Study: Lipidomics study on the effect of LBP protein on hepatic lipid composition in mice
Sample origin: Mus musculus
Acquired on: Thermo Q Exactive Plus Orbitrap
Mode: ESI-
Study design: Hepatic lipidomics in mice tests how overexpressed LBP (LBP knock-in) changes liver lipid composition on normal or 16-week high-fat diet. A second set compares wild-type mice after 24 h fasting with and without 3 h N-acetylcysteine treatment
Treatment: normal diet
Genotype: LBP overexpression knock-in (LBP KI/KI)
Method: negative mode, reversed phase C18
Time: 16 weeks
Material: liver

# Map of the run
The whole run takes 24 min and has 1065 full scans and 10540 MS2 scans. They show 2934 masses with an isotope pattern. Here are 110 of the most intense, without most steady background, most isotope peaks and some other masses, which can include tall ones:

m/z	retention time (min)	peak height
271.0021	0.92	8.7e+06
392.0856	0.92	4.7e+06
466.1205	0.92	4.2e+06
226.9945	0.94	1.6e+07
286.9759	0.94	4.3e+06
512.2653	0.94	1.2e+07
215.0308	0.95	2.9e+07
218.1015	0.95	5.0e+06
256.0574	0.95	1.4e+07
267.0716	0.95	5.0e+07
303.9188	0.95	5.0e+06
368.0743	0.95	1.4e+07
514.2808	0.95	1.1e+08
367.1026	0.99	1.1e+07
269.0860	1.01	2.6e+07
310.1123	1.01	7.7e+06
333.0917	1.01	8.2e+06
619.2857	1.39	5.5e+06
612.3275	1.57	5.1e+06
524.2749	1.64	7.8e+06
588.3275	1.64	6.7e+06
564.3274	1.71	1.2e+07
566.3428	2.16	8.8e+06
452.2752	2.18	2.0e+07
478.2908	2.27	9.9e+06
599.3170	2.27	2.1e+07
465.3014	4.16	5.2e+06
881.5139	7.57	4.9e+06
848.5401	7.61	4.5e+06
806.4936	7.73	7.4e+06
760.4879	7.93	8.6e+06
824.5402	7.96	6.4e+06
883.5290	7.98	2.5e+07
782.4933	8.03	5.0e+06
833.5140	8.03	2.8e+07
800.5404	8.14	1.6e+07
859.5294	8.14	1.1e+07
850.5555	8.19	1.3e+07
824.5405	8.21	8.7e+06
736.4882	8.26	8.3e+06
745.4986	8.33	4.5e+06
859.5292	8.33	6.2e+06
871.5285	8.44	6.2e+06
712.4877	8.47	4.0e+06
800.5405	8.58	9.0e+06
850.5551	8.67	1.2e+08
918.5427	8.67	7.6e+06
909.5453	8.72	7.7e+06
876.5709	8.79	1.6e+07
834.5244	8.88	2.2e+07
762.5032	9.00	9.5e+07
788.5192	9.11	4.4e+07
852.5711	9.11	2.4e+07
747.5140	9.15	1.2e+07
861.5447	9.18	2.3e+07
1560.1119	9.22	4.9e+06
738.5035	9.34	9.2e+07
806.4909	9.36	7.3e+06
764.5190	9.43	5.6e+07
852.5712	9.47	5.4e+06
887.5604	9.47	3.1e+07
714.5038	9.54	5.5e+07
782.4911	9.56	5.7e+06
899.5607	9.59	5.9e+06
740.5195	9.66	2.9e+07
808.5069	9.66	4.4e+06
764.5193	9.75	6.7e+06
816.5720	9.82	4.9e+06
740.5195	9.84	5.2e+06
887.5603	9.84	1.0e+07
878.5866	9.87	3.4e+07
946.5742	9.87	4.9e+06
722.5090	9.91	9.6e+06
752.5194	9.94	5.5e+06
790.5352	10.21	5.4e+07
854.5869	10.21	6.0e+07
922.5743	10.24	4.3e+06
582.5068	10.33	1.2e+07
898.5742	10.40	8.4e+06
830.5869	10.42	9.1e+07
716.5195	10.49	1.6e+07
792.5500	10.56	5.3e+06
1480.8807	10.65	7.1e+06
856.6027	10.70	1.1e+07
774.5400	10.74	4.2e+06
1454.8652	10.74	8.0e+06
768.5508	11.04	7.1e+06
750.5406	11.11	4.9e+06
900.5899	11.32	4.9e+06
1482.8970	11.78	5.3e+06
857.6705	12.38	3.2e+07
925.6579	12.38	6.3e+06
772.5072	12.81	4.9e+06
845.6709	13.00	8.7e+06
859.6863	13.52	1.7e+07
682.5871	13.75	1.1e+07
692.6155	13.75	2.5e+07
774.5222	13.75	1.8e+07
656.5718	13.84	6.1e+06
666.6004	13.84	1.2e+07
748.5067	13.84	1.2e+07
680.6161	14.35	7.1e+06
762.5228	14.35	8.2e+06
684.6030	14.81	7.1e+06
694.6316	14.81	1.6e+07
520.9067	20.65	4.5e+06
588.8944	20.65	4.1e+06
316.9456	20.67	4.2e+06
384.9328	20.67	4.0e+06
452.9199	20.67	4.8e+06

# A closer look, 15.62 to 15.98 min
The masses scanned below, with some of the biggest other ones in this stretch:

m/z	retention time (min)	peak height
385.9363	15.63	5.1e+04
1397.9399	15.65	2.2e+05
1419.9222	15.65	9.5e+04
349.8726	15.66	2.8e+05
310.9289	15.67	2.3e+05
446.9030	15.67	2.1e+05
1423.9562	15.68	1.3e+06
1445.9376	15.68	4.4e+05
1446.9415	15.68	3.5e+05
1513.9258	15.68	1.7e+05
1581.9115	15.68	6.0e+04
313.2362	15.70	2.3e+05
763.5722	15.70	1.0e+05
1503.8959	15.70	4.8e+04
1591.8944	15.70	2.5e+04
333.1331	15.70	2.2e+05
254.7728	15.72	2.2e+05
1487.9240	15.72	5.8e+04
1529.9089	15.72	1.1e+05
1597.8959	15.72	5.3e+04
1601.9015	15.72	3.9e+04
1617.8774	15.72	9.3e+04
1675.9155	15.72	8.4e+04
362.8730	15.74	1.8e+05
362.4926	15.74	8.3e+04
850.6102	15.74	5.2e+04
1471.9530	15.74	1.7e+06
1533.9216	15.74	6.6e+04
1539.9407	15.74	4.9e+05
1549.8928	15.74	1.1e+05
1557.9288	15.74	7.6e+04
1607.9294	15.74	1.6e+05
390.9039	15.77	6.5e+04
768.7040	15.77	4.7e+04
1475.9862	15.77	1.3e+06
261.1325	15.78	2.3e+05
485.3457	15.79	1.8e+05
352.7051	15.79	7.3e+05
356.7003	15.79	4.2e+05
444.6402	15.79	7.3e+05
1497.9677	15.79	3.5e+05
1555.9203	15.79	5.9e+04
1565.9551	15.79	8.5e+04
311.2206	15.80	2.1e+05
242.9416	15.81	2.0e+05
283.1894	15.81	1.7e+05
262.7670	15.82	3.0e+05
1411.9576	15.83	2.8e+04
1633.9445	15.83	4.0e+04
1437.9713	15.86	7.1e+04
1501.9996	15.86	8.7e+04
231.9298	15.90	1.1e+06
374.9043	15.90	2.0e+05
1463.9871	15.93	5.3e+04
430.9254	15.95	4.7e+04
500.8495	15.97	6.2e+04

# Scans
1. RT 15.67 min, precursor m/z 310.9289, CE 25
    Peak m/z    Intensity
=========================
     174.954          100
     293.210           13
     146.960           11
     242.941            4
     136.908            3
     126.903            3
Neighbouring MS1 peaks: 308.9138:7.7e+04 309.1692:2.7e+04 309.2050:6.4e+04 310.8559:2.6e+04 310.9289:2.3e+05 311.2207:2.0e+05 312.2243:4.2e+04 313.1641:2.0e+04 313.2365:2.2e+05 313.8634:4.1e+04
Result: Likely inorganic or metal-containing ion. The spectrum may be mixed.

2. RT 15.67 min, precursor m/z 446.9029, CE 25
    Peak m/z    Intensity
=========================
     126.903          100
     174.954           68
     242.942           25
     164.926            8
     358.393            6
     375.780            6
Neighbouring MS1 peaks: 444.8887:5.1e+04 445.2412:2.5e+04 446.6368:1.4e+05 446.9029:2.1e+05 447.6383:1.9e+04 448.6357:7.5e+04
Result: Likely inorganic or metal-containing ion. This scan alone may not settle the call.

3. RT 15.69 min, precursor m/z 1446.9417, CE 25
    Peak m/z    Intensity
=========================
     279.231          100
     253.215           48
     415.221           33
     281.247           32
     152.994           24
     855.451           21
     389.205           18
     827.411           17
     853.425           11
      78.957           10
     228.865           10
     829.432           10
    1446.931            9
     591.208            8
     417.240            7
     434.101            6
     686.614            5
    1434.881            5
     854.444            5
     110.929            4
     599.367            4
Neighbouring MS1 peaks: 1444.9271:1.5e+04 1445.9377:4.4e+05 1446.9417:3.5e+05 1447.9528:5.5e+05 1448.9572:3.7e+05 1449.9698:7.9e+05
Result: Tentatively the lipid CL 72:9 (C81H140O17P2, [M-H]-). What was isolated is the M+1 isotope of that ion.

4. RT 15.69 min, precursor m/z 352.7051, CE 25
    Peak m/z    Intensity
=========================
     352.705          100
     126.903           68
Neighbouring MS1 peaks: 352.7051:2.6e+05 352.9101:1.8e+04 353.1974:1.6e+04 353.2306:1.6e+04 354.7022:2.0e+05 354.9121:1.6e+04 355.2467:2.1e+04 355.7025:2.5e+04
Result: Likely inorganic or metal-containing ion.

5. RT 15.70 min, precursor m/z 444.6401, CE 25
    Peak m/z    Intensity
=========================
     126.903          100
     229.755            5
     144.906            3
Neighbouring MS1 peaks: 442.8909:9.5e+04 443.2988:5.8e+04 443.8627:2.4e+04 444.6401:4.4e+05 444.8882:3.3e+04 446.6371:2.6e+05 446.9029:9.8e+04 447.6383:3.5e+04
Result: Likely inorganic or metal-containing ion. This scan alone may not settle the call.

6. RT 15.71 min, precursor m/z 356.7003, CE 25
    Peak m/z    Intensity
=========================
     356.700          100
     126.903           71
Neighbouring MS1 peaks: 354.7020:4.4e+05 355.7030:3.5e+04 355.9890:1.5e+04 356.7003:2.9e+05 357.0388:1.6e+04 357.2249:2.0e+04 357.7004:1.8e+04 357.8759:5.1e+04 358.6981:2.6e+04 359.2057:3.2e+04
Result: Likely inorganic or metal-containing ion.

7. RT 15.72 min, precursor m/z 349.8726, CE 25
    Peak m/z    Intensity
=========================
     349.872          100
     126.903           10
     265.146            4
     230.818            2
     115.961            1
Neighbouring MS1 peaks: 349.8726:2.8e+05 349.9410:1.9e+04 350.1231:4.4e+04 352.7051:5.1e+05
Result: Likely inorganic or metal-containing ion.

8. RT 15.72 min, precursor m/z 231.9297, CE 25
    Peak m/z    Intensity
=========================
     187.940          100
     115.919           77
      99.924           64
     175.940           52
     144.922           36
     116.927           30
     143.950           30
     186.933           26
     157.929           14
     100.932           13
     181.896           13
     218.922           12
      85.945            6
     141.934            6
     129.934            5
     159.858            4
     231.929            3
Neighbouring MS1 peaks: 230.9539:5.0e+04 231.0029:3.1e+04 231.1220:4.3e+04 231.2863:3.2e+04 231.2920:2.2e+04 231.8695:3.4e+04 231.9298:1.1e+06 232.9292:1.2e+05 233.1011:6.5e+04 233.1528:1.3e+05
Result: Likely inorganic or metal-containing ion.

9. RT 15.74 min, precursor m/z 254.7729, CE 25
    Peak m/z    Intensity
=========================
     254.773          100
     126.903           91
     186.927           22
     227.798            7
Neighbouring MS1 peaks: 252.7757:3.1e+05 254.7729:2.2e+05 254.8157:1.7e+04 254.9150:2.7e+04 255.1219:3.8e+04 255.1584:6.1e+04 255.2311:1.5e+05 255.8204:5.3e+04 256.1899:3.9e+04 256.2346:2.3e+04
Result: Likely inorganic or metal-containing ion. This scan alone may not settle the call. The spectrum may be mixed.

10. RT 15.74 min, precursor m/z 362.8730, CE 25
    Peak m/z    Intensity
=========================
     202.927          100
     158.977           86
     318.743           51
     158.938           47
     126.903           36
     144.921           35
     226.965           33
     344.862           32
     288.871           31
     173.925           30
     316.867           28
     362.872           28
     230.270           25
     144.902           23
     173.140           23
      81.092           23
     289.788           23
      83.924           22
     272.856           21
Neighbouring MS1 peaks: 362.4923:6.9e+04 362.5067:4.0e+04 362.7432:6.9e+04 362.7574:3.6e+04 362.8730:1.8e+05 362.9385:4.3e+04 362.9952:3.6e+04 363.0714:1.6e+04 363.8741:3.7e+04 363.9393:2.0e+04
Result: Likely inorganic or metal-containing ion. The spectrum may be mixed.

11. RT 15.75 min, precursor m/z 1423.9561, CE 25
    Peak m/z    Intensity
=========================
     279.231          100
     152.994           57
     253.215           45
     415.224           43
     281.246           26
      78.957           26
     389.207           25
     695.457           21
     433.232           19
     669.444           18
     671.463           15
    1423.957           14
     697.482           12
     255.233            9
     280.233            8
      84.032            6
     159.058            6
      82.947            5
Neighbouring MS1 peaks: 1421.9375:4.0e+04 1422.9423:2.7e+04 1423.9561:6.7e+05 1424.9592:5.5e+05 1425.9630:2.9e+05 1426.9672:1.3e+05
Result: Likely formula C79H142O17P2 ([M-H]-, ion C79H141O17P2-). Class: Glycerophospholipids.

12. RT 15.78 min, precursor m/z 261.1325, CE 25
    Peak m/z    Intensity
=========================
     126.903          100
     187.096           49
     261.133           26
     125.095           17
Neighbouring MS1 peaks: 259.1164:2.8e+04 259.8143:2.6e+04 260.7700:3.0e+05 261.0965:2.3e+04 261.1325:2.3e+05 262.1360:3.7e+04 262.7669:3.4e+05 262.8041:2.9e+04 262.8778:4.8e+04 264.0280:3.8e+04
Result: Ion formula probably C12H21O6-. This scan alone may not settle the call. The spectrum may be mixed.

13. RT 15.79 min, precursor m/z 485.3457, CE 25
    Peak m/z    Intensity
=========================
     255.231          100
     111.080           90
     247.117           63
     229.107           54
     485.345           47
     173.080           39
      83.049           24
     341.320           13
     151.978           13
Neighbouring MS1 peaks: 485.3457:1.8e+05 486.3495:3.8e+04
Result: Ion formula C27H49O7-; adduct and structure open.

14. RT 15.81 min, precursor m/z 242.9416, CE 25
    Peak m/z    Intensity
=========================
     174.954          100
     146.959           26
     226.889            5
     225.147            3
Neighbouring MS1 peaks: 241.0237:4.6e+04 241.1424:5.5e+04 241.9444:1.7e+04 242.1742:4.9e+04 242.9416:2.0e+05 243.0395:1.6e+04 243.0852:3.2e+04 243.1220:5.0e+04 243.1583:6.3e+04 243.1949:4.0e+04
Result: Likely inorganic or metal-containing ion. This scan alone may not settle the call. The spectrum may be mixed.

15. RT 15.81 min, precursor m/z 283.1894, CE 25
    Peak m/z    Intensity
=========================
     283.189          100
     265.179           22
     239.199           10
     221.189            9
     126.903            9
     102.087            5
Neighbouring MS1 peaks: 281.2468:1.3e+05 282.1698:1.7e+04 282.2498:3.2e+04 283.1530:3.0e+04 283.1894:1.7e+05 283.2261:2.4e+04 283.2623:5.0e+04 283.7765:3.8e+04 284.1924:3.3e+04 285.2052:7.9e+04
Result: Likely formula C16H28O4 ([M-H]-, ion C16H27O4-). Class: Fatty Acyls.

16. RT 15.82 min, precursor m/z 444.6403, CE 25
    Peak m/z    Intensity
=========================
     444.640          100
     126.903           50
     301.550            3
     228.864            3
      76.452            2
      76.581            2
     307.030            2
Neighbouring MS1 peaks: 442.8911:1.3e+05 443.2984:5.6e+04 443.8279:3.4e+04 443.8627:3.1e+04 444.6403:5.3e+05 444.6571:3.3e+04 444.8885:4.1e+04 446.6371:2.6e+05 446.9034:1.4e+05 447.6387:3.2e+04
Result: Likely inorganic or metal-containing ion. This scan alone may not settle the call.

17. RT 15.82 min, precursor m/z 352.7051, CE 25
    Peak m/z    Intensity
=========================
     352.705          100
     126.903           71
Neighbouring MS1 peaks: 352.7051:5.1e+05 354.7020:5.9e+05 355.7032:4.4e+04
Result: Likely inorganic or metal-containing ion. This scan alone may not settle the call.

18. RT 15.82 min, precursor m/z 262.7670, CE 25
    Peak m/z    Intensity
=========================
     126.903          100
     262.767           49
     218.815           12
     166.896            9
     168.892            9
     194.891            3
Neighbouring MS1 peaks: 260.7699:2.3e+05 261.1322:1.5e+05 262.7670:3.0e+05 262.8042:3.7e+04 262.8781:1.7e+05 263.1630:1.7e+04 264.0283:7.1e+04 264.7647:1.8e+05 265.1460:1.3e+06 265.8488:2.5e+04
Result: Likely inorganic or metal-containing ion.

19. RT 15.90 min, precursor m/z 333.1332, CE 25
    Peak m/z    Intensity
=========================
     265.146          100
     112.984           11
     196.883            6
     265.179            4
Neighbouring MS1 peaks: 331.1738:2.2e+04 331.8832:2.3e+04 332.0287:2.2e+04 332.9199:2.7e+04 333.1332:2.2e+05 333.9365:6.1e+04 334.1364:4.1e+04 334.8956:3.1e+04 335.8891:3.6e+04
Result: Ion formula probably C13H26NaO6S-. Another ion of the same compound would help confirm this.

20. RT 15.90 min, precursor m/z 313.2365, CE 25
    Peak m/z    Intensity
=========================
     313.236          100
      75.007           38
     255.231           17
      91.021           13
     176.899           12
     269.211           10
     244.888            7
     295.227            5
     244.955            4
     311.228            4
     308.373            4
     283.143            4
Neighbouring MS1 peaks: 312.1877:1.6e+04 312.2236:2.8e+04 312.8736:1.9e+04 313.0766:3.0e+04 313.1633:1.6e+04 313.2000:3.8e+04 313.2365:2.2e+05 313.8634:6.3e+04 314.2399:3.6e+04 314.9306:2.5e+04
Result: Ion formula probably C18H33O4-.

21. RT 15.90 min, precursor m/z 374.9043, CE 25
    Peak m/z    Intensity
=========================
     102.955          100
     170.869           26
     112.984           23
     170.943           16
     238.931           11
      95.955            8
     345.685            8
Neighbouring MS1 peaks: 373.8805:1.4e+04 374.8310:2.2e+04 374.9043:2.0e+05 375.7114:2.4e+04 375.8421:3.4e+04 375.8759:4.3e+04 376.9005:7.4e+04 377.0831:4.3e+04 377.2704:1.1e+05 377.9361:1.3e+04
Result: Likely salt cluster ion: C5H5O10ClNa5-. This scan alone may not settle the call.

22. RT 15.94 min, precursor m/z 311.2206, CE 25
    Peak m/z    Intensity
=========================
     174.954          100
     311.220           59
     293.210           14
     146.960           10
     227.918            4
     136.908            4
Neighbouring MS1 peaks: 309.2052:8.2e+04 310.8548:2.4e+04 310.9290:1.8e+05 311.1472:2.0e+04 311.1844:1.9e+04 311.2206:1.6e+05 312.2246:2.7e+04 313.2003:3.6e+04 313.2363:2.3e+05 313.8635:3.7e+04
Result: Ion formula probably C18H31O4-. Much of the strong signal is not assigned to this ion. The spectrum may be mixed.

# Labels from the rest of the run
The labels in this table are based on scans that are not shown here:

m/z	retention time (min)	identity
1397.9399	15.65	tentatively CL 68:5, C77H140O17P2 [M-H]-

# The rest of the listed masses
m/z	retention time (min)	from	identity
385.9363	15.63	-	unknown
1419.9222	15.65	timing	probably [M+Na-2H]- of the molecule that gives 1397.9399 (tentatively CL 68:5)
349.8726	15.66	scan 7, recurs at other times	probably an inorganic or metal-containing ion (perhaps background, or a peak's tail)
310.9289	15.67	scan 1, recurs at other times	probably an inorganic or metal-containing ion (perhaps background, or a peak's tail)
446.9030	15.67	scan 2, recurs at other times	probably an inorganic or metal-containing ion (perhaps background, or a peak's tail)
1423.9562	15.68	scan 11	probably C79H142O17P2 [M-H]-
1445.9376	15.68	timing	probably [M+Na-2H]- of the molecule that gives 1423.9562 (C79H142O17P2)
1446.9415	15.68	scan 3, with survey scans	probably an isotope peak of 1445.9376
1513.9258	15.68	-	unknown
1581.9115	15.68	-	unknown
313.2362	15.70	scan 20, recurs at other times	tentatively C18H33O4- (perhaps background, or a peak's tail)
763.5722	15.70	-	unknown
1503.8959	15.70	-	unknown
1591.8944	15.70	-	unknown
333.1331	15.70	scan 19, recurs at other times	tentatively C13H26NaO6S- (perhaps background, or a peak's tail)
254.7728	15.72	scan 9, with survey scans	probably an isotope peak of 252.7758
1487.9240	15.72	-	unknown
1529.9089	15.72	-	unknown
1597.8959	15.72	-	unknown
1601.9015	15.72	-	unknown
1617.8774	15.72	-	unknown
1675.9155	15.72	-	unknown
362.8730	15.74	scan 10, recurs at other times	probably an inorganic or metal-containing ion (perhaps background, or a peak's tail)
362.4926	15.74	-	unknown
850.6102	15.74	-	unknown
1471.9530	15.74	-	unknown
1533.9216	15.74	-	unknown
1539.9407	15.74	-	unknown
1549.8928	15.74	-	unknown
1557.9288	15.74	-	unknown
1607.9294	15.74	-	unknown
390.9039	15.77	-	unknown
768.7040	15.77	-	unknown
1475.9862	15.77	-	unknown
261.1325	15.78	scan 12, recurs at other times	tentatively C12H21O6- (the spectrum may be mixed) (perhaps background, or a peak's tail)
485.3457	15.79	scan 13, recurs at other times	C27H49O7- (perhaps background, or a peak's tail)
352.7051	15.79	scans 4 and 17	probably an inorganic or metal-containing ion
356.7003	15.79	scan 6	probably an inorganic or metal-containing ion
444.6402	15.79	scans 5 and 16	probably an inorganic or metal-containing ion
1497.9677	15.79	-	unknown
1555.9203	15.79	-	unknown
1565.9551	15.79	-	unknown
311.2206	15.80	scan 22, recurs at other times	tentatively C18H31O4- (the spectrum may be mixed) (perhaps background, or a peak's tail)
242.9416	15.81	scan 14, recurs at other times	probably an inorganic or metal-containing ion (perhaps background, or a peak's tail)
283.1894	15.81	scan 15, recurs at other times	probably C16H28O4 [M-H]- (perhaps background, or a peak's tail)
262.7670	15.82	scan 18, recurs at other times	probably an inorganic or metal-containing ion (perhaps background, or a peak's tail)
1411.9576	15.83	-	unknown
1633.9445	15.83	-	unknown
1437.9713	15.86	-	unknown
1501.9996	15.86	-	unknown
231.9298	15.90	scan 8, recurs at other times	probably an inorganic or metal-containing ion (perhaps background, or a peak's tail)
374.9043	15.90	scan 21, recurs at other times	probably a salt cluster ion (perhaps background, or a peak's tail)
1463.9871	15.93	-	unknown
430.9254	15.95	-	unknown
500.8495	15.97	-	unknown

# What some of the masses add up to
- At 15.65 min, 2 masses probably come from one molecule, tentatively CL 68:5 (C77H140O17P2): 1397.9399 [M-H]- and 1419.9222 [M+Na-2H]-.
- At 15.68 min, 2 masses probably come from one molecule, C79H142O17P2: 1423.9562 [M-H]- and 1445.9376 [M+Na-2H]-.